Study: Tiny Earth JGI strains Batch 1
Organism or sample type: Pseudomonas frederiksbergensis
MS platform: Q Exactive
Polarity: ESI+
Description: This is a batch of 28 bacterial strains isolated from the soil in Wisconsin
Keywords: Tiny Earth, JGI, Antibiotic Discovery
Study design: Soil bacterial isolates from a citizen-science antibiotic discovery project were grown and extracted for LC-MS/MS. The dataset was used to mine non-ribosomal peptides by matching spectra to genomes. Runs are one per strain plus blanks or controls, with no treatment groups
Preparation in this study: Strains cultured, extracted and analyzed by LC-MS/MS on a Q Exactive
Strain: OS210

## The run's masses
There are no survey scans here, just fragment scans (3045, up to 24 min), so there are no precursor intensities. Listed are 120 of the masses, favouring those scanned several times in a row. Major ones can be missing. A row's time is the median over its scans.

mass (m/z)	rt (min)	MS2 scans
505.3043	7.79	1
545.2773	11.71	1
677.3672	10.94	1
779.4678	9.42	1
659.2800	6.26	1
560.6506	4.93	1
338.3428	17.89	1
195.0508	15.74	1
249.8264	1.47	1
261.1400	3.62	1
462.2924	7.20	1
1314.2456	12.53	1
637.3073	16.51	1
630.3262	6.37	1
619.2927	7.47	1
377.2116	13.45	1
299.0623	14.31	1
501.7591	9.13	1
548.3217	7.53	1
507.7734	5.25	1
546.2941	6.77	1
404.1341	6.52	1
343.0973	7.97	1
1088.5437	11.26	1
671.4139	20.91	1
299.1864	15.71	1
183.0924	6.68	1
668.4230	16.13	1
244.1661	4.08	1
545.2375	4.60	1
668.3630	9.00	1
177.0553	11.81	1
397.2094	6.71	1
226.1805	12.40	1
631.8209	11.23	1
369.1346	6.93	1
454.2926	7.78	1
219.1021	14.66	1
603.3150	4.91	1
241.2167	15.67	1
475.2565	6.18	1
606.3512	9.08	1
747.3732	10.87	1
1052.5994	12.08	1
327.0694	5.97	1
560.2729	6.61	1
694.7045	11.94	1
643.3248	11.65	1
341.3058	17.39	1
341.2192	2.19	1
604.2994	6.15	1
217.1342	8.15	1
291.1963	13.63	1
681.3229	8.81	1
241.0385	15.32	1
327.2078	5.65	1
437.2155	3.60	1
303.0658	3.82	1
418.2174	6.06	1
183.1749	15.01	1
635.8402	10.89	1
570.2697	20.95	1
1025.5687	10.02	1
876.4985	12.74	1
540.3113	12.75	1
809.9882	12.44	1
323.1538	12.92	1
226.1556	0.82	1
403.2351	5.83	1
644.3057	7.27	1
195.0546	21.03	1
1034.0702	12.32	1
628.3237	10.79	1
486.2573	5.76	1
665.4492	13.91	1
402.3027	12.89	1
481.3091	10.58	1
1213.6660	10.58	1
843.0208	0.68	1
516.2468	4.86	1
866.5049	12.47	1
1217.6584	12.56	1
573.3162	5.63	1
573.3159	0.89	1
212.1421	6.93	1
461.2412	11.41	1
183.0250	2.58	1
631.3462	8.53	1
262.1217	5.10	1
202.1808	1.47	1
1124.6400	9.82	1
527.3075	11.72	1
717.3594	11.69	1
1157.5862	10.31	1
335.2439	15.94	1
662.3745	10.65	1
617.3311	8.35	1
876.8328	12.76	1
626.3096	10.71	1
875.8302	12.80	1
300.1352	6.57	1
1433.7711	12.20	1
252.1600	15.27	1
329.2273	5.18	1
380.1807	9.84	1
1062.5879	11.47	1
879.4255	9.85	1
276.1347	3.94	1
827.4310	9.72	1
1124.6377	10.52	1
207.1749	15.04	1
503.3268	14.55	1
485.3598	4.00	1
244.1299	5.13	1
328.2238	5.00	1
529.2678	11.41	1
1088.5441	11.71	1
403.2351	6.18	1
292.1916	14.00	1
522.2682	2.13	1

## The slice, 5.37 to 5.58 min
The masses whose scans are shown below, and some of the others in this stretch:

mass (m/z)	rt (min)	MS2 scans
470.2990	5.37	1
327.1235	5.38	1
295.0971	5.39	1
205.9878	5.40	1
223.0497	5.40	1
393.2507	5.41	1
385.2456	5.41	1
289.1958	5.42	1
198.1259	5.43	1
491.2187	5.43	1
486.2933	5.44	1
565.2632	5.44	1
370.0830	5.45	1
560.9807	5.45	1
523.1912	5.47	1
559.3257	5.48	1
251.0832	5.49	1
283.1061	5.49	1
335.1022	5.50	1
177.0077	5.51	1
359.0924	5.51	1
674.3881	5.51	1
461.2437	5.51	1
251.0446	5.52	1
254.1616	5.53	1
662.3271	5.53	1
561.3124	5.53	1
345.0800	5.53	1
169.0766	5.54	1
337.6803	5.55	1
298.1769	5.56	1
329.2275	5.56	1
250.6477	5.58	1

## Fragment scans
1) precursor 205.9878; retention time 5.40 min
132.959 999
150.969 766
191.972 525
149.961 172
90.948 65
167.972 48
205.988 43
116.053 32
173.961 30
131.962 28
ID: Likely inorganic or metal-containing ion.

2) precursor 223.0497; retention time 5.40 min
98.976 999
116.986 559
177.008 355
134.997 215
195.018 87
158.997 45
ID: Reads as calcium adduct ion (CaC6H15O6+).

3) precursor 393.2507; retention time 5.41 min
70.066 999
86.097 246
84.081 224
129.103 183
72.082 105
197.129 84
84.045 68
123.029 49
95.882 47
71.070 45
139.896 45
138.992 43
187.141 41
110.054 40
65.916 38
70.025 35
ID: Ion formula probably C20H33N4O4+.
Assigned peaks:
- 70.066: C4H8N+
- 72.082: C4H10N+
- 84.045: C4H6NO+
- 84.081: C5H10N+
- 86.097: C5H12N+
- 129.103: C6H13N2O+
- 197.129: C10H17N2O2+

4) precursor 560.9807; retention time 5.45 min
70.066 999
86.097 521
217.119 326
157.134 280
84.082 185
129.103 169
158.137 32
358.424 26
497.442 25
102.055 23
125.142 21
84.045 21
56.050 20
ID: Small ions: 157.134 C8H17N2O+, 129.103 C6H13N2O+, 86.097 C5H12N+, 84.082 C5H10N+. Often a marker: 86.097 (leucine or isoleucine immonium), 84.082 (lysine or pipecolate immonium); isomers are possible.

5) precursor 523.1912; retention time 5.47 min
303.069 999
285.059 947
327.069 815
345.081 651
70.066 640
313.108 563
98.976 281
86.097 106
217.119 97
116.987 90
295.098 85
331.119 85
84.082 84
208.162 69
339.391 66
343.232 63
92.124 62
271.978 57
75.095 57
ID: Small ions: 86.097 C5H12N+, 84.082 C5H10N+.

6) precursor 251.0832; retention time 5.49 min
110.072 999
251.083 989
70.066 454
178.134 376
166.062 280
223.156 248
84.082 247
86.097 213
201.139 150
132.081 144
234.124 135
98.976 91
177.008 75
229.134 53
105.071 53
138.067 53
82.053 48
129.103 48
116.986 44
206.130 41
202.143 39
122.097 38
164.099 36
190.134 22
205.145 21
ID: The ion is C10H16N2NaO2S+. Another ion of the same compound would help confirm this.

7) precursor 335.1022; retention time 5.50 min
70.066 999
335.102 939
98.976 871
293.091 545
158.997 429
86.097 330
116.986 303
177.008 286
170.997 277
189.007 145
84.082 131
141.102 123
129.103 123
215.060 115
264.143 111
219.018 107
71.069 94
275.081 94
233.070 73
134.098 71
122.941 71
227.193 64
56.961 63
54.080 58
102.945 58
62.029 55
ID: Mass differences fit C2H2O to 293.091. Small ions: 141.102 C7H13N2O+, 129.103 C6H13N2O+, 86.097 C5H12N+, 84.082 C5H10N+. Often a marker: 86.097 (leucine or isoleucine immonium); isomers are possible.

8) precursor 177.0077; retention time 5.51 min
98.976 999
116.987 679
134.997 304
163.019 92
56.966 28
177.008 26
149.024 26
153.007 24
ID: Reads as calcium adduct ion (CaC4H9O5+).

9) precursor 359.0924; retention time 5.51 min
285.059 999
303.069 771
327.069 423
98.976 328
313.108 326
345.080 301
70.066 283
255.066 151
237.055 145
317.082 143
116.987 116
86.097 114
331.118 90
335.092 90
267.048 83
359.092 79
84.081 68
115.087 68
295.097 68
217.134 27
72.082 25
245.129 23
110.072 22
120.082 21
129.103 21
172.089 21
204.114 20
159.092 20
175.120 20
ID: Mass differences fit C2H2O to 317.082. Small ions: 115.087 C5H11N2O+, 84.081 C5H10N+.

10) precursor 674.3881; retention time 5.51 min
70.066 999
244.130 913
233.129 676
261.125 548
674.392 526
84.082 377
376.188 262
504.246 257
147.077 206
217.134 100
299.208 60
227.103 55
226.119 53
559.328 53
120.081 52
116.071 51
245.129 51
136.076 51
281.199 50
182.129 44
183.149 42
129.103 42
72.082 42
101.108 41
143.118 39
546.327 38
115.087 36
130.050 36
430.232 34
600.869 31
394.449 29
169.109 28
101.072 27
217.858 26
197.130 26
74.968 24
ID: Ion formula probably C33H52N7O8+. A better scan would help confirm this.
Assigned peaks:
- 70.066: C4H8N+
- 72.082: C4H10N+
- 84.082: C5H10N+
- 101.108: C5H13N2+
- 116.071: C5H10NO2+
- 120.081: C8H10N+
- 129.103: C6H13N2O+
- 136.076: C8H10NO+
- 147.077: C5H11N2O3+
- 182.129: C9H16N3O+
- 183.149: C10H19N2O+
- 217.134: C13H17N2O+
- 226.119: C10H16N3O3+
- 227.103: C10H15N2O4+
- 233.129: C13H17N2O2+
- 244.130: C10H18N3O4+
- 245.129: C14H17N2O2+
- 261.125: C14H17N2O3+
- 281.199: C14H25N4O2+
- 299.208: C14H27N4O3+
- 376.188: C19H26N3O5+
- 504.246: C24H34N5O7+
- 674.392: C33H52N7O8+ (precursor)

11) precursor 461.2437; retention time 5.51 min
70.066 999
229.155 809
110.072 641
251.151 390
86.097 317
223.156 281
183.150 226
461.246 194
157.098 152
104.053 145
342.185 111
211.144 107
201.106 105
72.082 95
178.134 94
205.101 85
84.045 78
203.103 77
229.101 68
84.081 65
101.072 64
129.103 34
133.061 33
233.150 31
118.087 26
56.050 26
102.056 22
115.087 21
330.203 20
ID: Ion formula probably C20H37N4O6S+. The call may need more than this one scan.
Assigned peaks:
- 70.066: C4H8N+
- 72.082: C4H10N+
- 84.045: C4H6NO+
- 84.081: C5H10N+
- 86.097: C5H12N+
- 101.072: C4H9N2O+
- 104.053: C4H10NS+
- 110.072: C5H8N3+
- 157.098: C7H13N2O2+
- 178.134: C10H16N3+
- 183.150: C10H19N2O+
- 201.106: C9H17N2OS+
- 203.103: C8H15N2O4+
- 205.101: C8H17N2O2S+
- 211.144: C11H19N2O2+
- 229.155: C11H21N2O3+
- 461.246: C20H37N4O6S+ (precursor)

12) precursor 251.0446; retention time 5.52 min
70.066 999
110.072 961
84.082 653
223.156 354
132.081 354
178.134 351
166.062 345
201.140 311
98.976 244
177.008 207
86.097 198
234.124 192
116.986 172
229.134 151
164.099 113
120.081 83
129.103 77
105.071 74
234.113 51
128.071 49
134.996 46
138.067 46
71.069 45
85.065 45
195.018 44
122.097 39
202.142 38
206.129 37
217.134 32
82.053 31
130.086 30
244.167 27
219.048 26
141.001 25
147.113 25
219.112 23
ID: Small ions: 110.072 C5H8N3+, 86.097 C5H12N+, 84.082 C5H10N+. Often a marker: 110.072 (histidine immonium), 86.097 (leucine or isoleucine immonium), 84.082 (lysine or pipecolate immonium); isomers are possible.

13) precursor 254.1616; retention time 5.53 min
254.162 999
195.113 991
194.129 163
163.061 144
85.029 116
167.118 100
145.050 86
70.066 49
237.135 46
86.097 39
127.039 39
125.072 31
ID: [M+H]+ of C11H19N5O2; probably Verpacamide A, NC(N)=NCCCC1NC(=O)C2CCCN2C1=O or a near isomer.
Assigned peaks:
- 70.066: C4H8N+
- 85.029: C4H5O2+
- 167.118: C9H15N2O+ loss of C2H5N3O
- 194.129: C10H16N3O+ loss of CH4N2O
- 195.113: C10H15N2O2+ loss of CH5N3
- 237.135: C11H17N4O2+ loss of NH3
- 254.162: C11H20N5O2+ (precursor)

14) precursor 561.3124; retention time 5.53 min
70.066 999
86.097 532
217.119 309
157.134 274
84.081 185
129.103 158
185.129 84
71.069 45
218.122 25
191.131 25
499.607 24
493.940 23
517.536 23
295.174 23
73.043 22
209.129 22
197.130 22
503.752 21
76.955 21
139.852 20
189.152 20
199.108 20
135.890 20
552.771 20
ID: Small ions: 157.134 C8H17N2O+, 129.103 C6H13N2O+, 86.097 C5H12N+, 84.081 C5H10N+. Often a marker: 86.097 (leucine or isoleucine immonium), 84.081 (lysine or pipecolate immonium); isomers are possible.

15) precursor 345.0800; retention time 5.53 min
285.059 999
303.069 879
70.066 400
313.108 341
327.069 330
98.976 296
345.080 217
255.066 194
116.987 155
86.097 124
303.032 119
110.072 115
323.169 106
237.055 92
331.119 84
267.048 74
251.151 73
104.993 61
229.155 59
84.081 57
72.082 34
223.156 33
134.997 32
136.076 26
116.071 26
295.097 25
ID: Mass differences fit H2O to 327.069, C2H2O to 303.069, C2H4O2 to 285.059. Small ions: 110.072 C5H8N3+, 84.081 C5H10N+.

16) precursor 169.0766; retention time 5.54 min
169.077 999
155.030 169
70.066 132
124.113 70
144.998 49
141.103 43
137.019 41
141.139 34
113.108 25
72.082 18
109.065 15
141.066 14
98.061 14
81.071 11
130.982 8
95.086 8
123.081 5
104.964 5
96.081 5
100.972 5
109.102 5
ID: Ion formula probably C11H9N2+. The call may need more than this one scan.

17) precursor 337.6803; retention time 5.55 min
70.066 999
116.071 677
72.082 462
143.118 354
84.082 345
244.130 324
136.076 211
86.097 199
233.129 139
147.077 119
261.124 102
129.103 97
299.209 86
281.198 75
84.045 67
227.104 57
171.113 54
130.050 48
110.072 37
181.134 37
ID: Small ions: 136.076 C8H10NO+, 129.103 C6H13N2O+, 116.071 C5H10NO2+, 86.097 C5H12N+, 84.082 C5H10N+, 84.045 C4H6NO+. Often a marker: 136.076 (tyrosine immonium), 86.097 (leucine or isoleucine immonium), 84.082 (lysine or pipecolate immonium); isomers are possible.

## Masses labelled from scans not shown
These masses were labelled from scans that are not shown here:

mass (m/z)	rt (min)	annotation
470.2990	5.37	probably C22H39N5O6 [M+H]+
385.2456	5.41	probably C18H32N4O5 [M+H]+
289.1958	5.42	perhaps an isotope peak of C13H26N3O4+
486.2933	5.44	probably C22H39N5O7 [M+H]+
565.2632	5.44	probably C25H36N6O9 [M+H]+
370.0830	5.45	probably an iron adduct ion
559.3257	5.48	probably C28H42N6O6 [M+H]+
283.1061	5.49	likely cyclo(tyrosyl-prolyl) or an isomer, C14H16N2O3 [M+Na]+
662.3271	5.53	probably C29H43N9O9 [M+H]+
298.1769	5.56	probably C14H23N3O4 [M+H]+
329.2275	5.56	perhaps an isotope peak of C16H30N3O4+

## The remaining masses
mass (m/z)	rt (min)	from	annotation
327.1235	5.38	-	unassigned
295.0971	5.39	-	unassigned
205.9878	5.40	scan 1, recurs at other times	probably an inorganic or metal-containing ion (perhaps background, or a peak's tail)
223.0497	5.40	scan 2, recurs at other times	probably a calcium adduct ion (perhaps background, or a peak's tail)
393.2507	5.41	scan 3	tentatively C20H33N4O4+
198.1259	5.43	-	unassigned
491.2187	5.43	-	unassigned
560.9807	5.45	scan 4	unassigned
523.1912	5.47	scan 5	unassigned
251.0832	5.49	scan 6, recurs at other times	probably C10H16N2NaO2S+ (perhaps background, or a peak's tail)
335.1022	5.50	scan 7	unassigned
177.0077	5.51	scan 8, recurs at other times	probably a calcium adduct ion (perhaps background, or a peak's tail)
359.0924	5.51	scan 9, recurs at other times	unassigned (perhaps background, or a peak's tail)
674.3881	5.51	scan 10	tentatively C33H52N7O8+
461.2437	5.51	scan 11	tentatively C20H37N4O6S+
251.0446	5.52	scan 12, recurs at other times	unassigned (perhaps background, or a peak's tail)
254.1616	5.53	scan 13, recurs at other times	likely Verpacamide A or an isomer, C11H19N5O2 [M+H]+ (perhaps background, or a peak's tail)
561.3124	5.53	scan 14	unassigned
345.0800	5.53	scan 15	unassigned
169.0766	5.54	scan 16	tentatively C11H9N2+
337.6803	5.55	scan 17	unassigned
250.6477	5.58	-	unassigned